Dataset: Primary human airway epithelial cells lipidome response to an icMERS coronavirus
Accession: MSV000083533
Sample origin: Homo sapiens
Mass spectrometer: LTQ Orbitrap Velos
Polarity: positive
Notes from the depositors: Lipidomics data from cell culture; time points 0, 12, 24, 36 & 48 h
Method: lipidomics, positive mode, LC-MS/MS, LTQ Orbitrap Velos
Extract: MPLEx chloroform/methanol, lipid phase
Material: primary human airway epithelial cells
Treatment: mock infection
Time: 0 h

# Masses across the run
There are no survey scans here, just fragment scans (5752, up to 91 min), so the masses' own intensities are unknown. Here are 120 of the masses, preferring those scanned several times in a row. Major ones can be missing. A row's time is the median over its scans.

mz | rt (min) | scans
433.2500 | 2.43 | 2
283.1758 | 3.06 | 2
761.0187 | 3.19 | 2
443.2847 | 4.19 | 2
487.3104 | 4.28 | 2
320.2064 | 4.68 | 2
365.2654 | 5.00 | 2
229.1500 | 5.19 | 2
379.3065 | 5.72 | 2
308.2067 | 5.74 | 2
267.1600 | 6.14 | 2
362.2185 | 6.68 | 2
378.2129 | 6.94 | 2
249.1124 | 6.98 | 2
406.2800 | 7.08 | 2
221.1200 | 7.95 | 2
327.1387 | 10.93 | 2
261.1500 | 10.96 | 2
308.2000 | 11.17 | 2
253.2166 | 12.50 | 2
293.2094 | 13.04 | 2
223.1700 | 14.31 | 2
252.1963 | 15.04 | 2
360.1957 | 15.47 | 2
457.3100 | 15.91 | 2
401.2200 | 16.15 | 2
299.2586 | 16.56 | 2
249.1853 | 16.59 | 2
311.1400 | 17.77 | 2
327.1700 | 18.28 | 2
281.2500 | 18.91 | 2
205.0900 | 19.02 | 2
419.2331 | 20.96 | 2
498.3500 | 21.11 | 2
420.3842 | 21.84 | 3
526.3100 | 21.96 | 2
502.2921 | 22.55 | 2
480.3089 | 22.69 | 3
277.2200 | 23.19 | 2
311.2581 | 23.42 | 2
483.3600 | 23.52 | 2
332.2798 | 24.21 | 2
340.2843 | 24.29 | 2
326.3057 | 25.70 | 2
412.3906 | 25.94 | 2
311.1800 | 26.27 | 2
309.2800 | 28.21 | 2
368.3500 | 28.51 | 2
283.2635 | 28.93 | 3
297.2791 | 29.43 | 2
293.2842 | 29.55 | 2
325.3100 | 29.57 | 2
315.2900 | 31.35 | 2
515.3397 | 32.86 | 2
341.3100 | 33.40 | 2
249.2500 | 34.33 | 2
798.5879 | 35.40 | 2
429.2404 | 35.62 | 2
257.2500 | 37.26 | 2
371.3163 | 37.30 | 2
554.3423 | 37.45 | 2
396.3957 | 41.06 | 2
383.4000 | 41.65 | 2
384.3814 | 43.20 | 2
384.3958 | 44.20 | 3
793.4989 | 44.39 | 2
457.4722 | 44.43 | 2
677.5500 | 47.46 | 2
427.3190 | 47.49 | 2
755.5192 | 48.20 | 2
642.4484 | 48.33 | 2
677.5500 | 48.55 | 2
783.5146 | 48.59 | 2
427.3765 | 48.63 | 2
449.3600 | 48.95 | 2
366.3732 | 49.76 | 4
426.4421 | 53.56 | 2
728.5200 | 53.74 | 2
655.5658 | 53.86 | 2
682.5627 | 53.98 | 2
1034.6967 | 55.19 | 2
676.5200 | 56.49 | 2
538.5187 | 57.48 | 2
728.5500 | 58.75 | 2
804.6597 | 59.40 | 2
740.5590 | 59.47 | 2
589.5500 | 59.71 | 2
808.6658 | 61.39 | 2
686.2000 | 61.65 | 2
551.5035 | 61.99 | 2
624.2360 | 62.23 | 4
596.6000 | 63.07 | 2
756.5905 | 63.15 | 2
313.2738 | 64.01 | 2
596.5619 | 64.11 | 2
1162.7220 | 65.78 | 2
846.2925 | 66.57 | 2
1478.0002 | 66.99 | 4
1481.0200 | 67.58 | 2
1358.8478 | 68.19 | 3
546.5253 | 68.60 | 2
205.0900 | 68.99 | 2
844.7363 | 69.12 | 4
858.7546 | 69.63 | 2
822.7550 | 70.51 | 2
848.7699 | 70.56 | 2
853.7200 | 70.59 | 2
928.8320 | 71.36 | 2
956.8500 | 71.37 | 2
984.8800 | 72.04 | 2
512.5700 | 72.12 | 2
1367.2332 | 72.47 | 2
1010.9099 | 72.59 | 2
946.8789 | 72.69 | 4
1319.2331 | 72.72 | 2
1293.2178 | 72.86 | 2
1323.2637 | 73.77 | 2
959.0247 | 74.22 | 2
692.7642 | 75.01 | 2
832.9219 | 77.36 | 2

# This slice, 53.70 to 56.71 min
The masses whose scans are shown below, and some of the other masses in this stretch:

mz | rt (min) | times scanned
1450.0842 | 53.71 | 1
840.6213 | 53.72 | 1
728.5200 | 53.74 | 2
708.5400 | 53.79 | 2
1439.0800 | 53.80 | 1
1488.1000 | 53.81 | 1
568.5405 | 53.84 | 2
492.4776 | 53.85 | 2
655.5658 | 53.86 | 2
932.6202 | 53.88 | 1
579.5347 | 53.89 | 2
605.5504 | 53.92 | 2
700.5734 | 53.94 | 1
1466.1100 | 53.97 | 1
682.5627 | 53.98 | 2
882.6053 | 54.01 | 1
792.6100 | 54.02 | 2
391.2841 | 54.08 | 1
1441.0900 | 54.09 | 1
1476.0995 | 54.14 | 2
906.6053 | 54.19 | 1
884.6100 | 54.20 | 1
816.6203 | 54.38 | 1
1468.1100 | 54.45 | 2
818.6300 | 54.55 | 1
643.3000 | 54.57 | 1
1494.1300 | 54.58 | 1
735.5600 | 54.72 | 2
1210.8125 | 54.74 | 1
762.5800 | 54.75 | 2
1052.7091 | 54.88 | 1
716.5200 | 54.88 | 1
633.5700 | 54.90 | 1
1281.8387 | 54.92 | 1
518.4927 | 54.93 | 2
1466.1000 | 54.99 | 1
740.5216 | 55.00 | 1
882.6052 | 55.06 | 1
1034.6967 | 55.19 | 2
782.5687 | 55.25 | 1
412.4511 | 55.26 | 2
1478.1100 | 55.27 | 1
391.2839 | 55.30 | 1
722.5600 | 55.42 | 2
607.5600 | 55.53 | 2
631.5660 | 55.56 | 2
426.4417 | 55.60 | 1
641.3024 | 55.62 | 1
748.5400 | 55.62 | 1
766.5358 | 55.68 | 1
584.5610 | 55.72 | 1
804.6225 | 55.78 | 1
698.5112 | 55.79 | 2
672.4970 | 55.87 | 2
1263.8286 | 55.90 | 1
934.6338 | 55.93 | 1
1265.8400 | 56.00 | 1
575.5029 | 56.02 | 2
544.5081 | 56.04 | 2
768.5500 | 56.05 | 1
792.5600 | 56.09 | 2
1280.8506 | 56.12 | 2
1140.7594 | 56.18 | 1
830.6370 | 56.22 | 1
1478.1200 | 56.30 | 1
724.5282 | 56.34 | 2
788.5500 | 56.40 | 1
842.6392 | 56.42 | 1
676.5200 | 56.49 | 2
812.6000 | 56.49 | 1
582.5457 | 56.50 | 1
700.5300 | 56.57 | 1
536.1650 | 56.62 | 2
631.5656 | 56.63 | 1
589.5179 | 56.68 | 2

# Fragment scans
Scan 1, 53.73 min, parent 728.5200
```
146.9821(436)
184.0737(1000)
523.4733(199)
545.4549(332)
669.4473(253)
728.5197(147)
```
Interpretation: Best ion formula, uncertain: C38H76NNaO8P+. Confidence 0.87. Likely class: Glycerophospholipids.
Peak formulas, by exact mass: m/z 146.9821 C2H5NaO4P+ | m/z 669.4473 C35H67NaO8P+ loss of C3H9N | m/z 728.5197 precursor

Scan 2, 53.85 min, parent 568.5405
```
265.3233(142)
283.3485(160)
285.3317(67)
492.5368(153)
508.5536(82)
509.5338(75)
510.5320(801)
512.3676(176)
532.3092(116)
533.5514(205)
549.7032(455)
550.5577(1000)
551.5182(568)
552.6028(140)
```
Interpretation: Reads as inorganic or metal-containing ion. Confidence 0.65.

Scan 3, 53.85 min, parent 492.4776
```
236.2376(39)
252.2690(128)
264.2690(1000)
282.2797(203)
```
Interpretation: ceramide; Cer 18:1;O2/14:0; C32H63NO3; [M+H-H2O]+.
Peak formulas, by exact mass: m/z 252.2690 C17H34N+ | m/z 264.2690 C18H34N+ | m/z 282.2797 C18H36NO+

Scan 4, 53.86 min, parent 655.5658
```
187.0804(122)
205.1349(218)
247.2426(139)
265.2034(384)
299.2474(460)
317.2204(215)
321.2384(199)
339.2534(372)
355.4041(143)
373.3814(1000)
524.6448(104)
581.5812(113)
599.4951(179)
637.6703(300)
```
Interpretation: Best ion formula, uncertain: C43H75O4+. This scan alone may not settle the call.

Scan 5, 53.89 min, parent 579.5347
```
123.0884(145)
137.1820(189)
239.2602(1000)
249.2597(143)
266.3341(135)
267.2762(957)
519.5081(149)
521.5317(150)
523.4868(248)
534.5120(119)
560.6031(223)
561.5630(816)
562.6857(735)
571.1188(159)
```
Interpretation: Composition C37H71O4+; not identified further. This scan alone may not settle the call.

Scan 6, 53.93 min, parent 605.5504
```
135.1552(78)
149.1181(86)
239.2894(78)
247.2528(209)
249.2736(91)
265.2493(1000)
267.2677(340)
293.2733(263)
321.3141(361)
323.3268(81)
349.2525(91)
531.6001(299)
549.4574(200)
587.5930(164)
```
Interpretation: Best ion formula, uncertain: C39H73O4+.

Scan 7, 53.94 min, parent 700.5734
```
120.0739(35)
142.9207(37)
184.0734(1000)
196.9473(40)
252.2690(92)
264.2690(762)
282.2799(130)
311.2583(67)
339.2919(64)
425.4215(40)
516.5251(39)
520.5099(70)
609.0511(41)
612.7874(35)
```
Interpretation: Fragments are those of a hexosylceramide. Mass fits HexCer 18:1;O2/16:0, C40H77NO8, as [M+H]+. Double-bond positions are not determined.
Peak formulas, by exact mass: m/z 252.2690 C17H34N+ | m/z 264.2690 C18H34N+ | m/z 282.2799 C18H36NO+ | m/z 311.2583 C19H35O3+ | m/z 520.5099 C34H66NO2+

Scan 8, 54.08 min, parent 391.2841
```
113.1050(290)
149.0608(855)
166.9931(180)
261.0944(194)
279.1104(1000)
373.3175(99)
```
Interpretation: Best ion formula, uncertain: C24H39O4+. Much of the strong signal is not assigned to this ion.

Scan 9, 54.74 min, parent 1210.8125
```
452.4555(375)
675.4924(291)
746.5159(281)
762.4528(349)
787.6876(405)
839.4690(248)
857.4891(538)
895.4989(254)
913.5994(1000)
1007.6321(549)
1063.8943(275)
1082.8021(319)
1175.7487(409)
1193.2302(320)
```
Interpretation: Ion C61H109N11NaO12+, likely [M+Na]+ of C61H109N11O12; structure open. Confidence 0.75.
Peak formulas, by exact mass: m/z 895.4989 C42H68N10NaO10+
Possible structures for C61H109N11O12 [M+Na]+ (probability): Cyclosporin B, CC=CCC(C)C(O)C1C(=O)NC(C)C(=O)N(C)CC(=O)N(C)C(CC(C)C)C(=O)NC(C(C)C)C(=O)N(C)C(CC(C)C)C(=O)NC(C)C(=O)NC(C)C(=O)N(C)C(CC(C)C)C(=O)N(C)C(CC(C)C)C(=O)N(C)C(C(C)C)C(=O)N1C 15% | Cyclosporin E, CC=CCC(C)C(O)C1C(=O)NC(CC)C(=O)N(C)CC(=O)N(C)C(CC(C)C)C(=O)NC(C(C)C)C(=O)N(C)C(CC(C)C)C(=O)NC(C)C(=O)NC(C)C(=O)N(C)C(CC(C)C)C(=O)N(C)C(CC(C)C)C(=O)NC(C(C)C)C(=O)N1C 10% | CC=CCC(C)C(O)C1C(O)=NC(CC)C(=O)N(C)CC(=O)N(C)C(CC(C)C)C(O)=NC(C(C)C)C(O)=NC(CC(C)C)C(O)=NC(C)C(O)=NC(C)C(=O)N(C)C(CC(C)C)C(=O)N(C)C(CC(C)C)C(=O)N(C)C(C(C)C)C(=O)N1C 8% | cyclosporin A metabolite M21, CC=CCC(C)C(O)C1C(=O)NC(CC)C(=O)N(C)CC(=O)NC(CC(C)C)C(=O)NC(C(C)C)C(=O)N(C)C(CC(C)C)C(=O)NC(C)C(=O)NC(C)C(=O)N(C)C(CC(C)C)C(=O)N(C)C(CC(C)C)C(=O)N(C)C(C(C)C)C(=O)N1C 7% | CC=CCC(C)C(O)C1C(=O)NC(CC)C(=O)N(C)CC(=O)N(C)C(CC(C)C)C(=O)NC(CC)C(=O)N(C)C(CC(C)C)C(=O)NC(C)C(=O)NC(C)C(=O)N(C)C(CC(C)C)C(=O)N(C)C(CC(C)C)C(=O)N(C)C(C(C)C)C(=O)N1C 3% | other 57%

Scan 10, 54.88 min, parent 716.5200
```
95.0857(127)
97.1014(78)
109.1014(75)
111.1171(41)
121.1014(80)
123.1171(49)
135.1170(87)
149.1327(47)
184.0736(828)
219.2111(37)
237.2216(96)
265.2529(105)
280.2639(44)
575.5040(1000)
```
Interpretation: Composition C39H75NO8P+; not identified further. Confidence 1.00. Likely class: Glycerophospholipids.
Peak formulas, by exact mass: m/z 95.0857 C7H11+ | m/z 97.1014 C7H13+ | m/z 109.1014 C8H13+ | m/z 111.1171 C8H15+ | m/z 121.1014 C9H13+ | m/z 123.1171 C9H15+ | m/z 135.1170 C10H15+ | m/z 149.1327 C11H17+ | m/z 184.0736 C5H15NO4P+ | m/z 237.2216 C16H29O+ | m/z 265.2529 C18H33O+ | m/z 280.2639 C18H34NO+ | m/z 575.5040 C37H67O4+

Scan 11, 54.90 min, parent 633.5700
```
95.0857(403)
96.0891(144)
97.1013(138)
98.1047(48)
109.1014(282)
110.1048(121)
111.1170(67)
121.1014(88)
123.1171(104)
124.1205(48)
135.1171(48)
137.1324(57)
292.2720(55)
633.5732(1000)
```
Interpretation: Low-mass fragments fit 137.1324 C10H17+, 135.1171 C10H15+, 123.1171 C9H15+, 121.1014 C9H13+, 111.1170 C8H15+, 109.1014 C8H13+, 97.1013 C7H13+, 95.0857 C7H11+. No confident formula. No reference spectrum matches.

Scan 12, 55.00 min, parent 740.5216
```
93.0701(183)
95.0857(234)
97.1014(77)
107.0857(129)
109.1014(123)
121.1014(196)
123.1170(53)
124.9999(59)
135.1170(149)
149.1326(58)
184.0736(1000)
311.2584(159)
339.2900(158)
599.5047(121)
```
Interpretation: Composition C41H75NO8P+; not identified further. Confidence 1.00.
Peak formulas, by exact mass: m/z 93.0701 C7H9+ | m/z 95.0857 C7H11+ | m/z 97.1014 C7H13+ | m/z 107.0857 C8H11+ | m/z 109.1014 C8H13+ | m/z 121.1014 C9H13+ | m/z 123.1170 C9H15+ | m/z 124.9999 C2H6O4P+ | m/z 135.1170 C10H15+ | m/z 149.1326 C11H17+ | m/z 184.0736 C5H15NO4P+ | m/z 311.2584 C19H35O3+ | m/z 339.2900 C21H39O3+ | m/z 599.5047 C39H67O4+

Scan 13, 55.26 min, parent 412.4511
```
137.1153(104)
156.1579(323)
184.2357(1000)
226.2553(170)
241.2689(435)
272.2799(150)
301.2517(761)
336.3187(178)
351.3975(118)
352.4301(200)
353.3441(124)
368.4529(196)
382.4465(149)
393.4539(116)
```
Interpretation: Composition C27H58NO+; not identified further. This scan alone may not settle the call. Much of the strong signal is not assigned to this ion.

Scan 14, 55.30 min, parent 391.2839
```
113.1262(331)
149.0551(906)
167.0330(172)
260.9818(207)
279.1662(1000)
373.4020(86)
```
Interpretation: Best ion formula, uncertain: C24H39O4+. Much of the strong signal is not assigned to this ion.

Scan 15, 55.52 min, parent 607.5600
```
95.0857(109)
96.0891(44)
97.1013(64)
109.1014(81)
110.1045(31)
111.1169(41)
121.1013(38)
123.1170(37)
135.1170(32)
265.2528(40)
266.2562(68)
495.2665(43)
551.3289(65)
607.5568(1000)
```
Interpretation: Low-mass fragments fit 135.1170 C10H15+, 123.1170 C9H15+, 121.1013 C9H13+, 111.1169 C8H15+, 109.1014 C8H13+, 97.1013 C7H13+, 95.0857 C7H11+. No confident formula. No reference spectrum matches.

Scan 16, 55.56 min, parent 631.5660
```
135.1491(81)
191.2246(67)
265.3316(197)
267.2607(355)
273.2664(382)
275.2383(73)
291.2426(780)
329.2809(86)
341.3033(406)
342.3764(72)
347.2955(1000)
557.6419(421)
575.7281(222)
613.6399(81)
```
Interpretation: Best ion formula, uncertain: C41H75O4+.

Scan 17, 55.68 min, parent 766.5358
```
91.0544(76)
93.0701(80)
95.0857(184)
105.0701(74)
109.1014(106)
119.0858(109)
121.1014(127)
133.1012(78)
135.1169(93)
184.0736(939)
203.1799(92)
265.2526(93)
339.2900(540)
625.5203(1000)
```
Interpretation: Composition C43H77NO8P+; not identified further. Confidence 1.00.
Peak formulas, by exact mass: m/z 91.0544 C7H7+ | m/z 93.0701 C7H9+ | m/z 95.0857 C7H11+ | m/z 105.0701 C8H9+ | m/z 109.1014 C8H13+ | m/z 119.0858 C9H11+ | m/z 121.1014 C9H13+ | m/z 133.1012 C10H13+ | m/z 135.1169 C10H15+ | m/z 184.0736 C5H15NO4P+ | m/z 203.1799 C15H23+ | m/z 265.2526 C18H33O+ | m/z 339.2900 C21H39O3+ | m/z 625.5203 C41H69O4+

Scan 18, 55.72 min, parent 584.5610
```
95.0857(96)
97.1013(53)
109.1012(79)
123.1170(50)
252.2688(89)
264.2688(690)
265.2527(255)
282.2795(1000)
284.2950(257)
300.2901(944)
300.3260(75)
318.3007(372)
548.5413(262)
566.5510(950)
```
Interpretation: Ion C36H74NO4+, likely [M+H]+ of C36H73NO4; structure open. Confidence 1.00. Likely class: Sphingolipids.
Peak formulas, by exact mass: m/z 95.0857 C7H11+ | m/z 97.1013 C7H13+ | m/z 109.1012 C8H13+ | m/z 123.1170 C9H15+ | m/z 252.2688 C17H34N+ | m/z 264.2688 C18H34N+ | m/z 265.2527 C18H33O+ | m/z 282.2795 C18H36NO+ | m/z 284.2950 C18H38NO+ | m/z 300.2901 C18H38NO2+ | m/z 300.3260 C19H42NO+ | m/z 318.3007 C18H40NO3+ | m/z 548.5413 C36H70NO2+ loss of 2 H2O | m/z 566.5510 C36H72NO3+ loss of H2O

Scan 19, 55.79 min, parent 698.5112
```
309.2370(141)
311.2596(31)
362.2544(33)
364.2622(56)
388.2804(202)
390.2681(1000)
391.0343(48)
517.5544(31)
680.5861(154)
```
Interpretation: Best ion formula, uncertain: C39H73NO7P+. Confidence 0.77. Likely class: Glycerophospholipids.

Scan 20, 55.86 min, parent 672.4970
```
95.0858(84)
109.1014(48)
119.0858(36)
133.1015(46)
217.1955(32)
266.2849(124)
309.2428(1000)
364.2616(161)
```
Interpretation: Composition C37H71NO7P+; not identified further. Confidence 0.99. Likely class: Glycerophospholipids.
Peak formulas, by exact mass: m/z 95.0858 C7H11+ | m/z 109.1014 C8H13+ | m/z 133.1015 C10H13+ | m/z 266.2849 C18H36N+ | m/z 309.2428 C19H33O3+ | m/z 364.2616 C18H39NO4P+

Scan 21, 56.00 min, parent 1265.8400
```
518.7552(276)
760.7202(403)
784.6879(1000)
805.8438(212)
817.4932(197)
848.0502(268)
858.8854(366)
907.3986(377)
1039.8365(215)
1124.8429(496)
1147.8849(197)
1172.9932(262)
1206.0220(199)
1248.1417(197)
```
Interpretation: Best ion formula, uncertain: C65H119N2O21+. The selected precursor is its M+2 isotope peak.

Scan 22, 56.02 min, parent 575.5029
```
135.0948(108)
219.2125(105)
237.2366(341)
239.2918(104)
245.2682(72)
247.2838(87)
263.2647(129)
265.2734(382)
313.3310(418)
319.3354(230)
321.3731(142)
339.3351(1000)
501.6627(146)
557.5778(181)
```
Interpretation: Best ion formula, uncertain: C37H67O4+.

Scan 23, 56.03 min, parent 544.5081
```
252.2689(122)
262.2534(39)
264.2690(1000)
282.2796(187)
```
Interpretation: Fragments are those of a ceramide. Mass fits Cer 18:1;O2/18:2, C36H67NO3, as [M+H-H2O]+.
Peak formulas, by exact mass: m/z 252.2689 C17H34N+ | m/z 264.2690 C18H34N+ | m/z 282.2796 C18H36NO+

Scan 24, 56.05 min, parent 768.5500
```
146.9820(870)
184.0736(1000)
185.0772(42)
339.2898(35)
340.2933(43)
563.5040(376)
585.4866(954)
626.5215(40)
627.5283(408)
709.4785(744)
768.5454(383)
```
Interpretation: Best ion formula, uncertain: C41H80NNaO8P+. Confidence 0.74. Likely class: Glycerophospholipids.
Peak formulas, by exact mass: m/z 146.9820 C2H5NaO4P+ | m/z 709.4785 C38H71NaO8P+ loss of C3H9N | m/z 768.5454 precursor

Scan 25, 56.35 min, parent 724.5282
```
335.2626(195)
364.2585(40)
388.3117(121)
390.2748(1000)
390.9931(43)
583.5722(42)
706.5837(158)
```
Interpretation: Composition C41H75NO7P+; not identified further. This scan alone may not settle the call.

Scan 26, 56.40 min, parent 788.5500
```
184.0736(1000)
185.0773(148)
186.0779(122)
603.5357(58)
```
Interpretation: Probably PS 36:2, C42H78NO10P, as [M+H]+. Confidence 0.83.
Peak formulas, by exact mass: m/z 184.0736 C5H15NO4P+ | m/z 603.5357 C39H71O4+

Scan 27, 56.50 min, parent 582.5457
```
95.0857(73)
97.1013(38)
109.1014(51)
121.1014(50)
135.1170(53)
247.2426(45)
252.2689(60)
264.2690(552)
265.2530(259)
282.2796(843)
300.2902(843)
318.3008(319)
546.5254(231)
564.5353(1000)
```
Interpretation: Composition C36H72NO4+; not identified further. Confidence 1.00.
Peak formulas, by exact mass: m/z 95.0857 C7H11+ | m/z 109.1014 C8H13+ | m/z 121.1014 C9H13+ | m/z 135.1170 C10H15+ | m/z 247.2426 C18H31+ | m/z 252.2689 C17H34N+ | m/z 264.2690 C18H34N+ | m/z 265.2530 C18H33O+ | m/z 282.2796 C18H36NO+ | m/z 300.2902 C18H38NO2+ | m/z 318.3008 C18H40NO3+ | m/z 546.5254 C36H68NO2+ loss of 2 H2O | m/z 564.5353 C36H70NO3+ loss of H2O

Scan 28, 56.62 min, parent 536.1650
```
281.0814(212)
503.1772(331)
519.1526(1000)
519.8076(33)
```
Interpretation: Reads as siloxane background ion. This scan alone may not settle the call. Confidence 0.93.

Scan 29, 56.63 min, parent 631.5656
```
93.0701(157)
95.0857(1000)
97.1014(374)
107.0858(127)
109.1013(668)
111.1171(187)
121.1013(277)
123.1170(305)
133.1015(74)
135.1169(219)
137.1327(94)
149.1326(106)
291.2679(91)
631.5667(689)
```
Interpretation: Best ion formula, uncertain: C41H75O4+.
Peak formulas, by exact mass: m/z 93.0701 C7H9+ | m/z 95.0857 C7H11+ | m/z 97.1014 C7H13+ | m/z 107.0858 C8H11+ | m/z 109.1013 C8H13+ | m/z 111.1171 C8H15+ | m/z 121.1013 C9H13+ | m/z 123.1170 C9H15+ | m/z 133.1015 C10H13+ | m/z 135.1169 C10H15+ | m/z 137.1327 C10H17+ | m/z 149.1326 C11H17+ | m/z 291.2679 C20H35O+ | m/z 631.5667 precursor

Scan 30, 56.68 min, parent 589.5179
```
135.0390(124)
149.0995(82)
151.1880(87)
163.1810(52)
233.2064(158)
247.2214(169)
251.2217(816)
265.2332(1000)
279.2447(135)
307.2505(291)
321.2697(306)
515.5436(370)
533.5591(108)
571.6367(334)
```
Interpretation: Composition C38H69O4+; not identified further. This scan alone may not settle the call.

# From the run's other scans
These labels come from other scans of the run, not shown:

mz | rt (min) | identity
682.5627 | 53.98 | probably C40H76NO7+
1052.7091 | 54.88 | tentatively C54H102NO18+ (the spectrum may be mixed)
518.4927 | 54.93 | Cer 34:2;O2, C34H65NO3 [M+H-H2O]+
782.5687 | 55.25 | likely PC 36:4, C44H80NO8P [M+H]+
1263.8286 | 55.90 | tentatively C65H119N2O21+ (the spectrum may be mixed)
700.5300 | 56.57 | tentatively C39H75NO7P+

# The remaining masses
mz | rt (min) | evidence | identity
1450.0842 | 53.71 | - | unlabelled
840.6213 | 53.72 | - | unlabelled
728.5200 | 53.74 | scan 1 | tentatively C38H76NNaO8P+
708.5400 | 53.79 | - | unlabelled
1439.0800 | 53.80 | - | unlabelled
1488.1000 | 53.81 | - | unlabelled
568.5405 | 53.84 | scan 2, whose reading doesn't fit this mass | unlabelled
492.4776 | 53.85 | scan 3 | Cer 18:1;O2/14:0, C32H63NO3 [M+H-H2O]+
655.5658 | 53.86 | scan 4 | tentatively C43H75O4+
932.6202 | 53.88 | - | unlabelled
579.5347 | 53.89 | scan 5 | probably C37H71O4+
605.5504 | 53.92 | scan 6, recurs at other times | tentatively C39H73O4+ (perhaps background, or a peak's tail)
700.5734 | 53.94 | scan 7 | HexCer 18:1;O2/16:0, C40H77NO8 [M+H]+
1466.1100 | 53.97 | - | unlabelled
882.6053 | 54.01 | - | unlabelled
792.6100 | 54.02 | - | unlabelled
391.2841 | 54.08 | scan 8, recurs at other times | tentatively C24H39O4+ (the spectrum may be mixed) (perhaps background, or a peak's tail)
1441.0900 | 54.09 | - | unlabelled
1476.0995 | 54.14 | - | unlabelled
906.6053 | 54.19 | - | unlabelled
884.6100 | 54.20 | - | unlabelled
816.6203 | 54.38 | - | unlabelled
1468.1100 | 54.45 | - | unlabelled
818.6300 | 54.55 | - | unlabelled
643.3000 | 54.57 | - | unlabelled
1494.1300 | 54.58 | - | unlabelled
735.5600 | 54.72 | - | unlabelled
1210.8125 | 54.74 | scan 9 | probably C61H109N11O12 [M+Na]+
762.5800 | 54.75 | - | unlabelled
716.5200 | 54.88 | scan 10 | C39H75NO8P+
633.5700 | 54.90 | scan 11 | unlabelled
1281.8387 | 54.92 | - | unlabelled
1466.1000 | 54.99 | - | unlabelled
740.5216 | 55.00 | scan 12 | C41H75NO8P+
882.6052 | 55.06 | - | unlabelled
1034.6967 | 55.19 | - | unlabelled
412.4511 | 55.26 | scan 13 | probably C27H58NO+ (the spectrum may be mixed)
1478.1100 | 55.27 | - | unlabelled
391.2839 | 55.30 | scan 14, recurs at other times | tentatively C24H39O4+ (the spectrum may be mixed) (perhaps background, or a peak's tail)
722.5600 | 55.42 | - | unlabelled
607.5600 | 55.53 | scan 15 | unlabelled
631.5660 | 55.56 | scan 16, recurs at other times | tentatively C41H75O4+ (perhaps background, or a peak's tail)
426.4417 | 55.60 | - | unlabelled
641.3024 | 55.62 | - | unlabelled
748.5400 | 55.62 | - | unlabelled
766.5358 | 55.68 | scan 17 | C43H77NO8P+
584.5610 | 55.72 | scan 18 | probably C36H73NO4 [M+H]+
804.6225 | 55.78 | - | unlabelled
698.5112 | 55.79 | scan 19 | tentatively C39H73NO7P+
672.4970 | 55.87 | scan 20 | C37H71NO7P+
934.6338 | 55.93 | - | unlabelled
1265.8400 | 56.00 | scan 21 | perhaps an isotope peak of C65H119N2O21+
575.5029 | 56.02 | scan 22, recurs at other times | tentatively C37H67O4+ (perhaps background, or a peak's tail)
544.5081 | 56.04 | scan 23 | Cer 18:1;O2/18:2, C36H67NO3 [M+H-H2O]+
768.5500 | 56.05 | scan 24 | tentatively C41H80NNaO8P+
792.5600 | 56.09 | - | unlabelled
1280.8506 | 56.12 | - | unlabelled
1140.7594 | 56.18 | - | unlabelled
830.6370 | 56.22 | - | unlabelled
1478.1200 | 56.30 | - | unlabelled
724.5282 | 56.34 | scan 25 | probably C41H75NO7P+
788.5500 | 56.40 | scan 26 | likely PS 36:2, C42H78NO10P [M+H]+
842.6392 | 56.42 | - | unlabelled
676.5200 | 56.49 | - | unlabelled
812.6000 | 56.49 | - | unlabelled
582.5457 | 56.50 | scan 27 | C36H72NO4+
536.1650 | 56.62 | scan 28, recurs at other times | probably a siloxane background ion (perhaps background, or a peak's tail)
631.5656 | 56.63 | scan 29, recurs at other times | tentatively C41H75O4+ (perhaps background, or a peak's tail)
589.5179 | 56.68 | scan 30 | probably C38H69O4+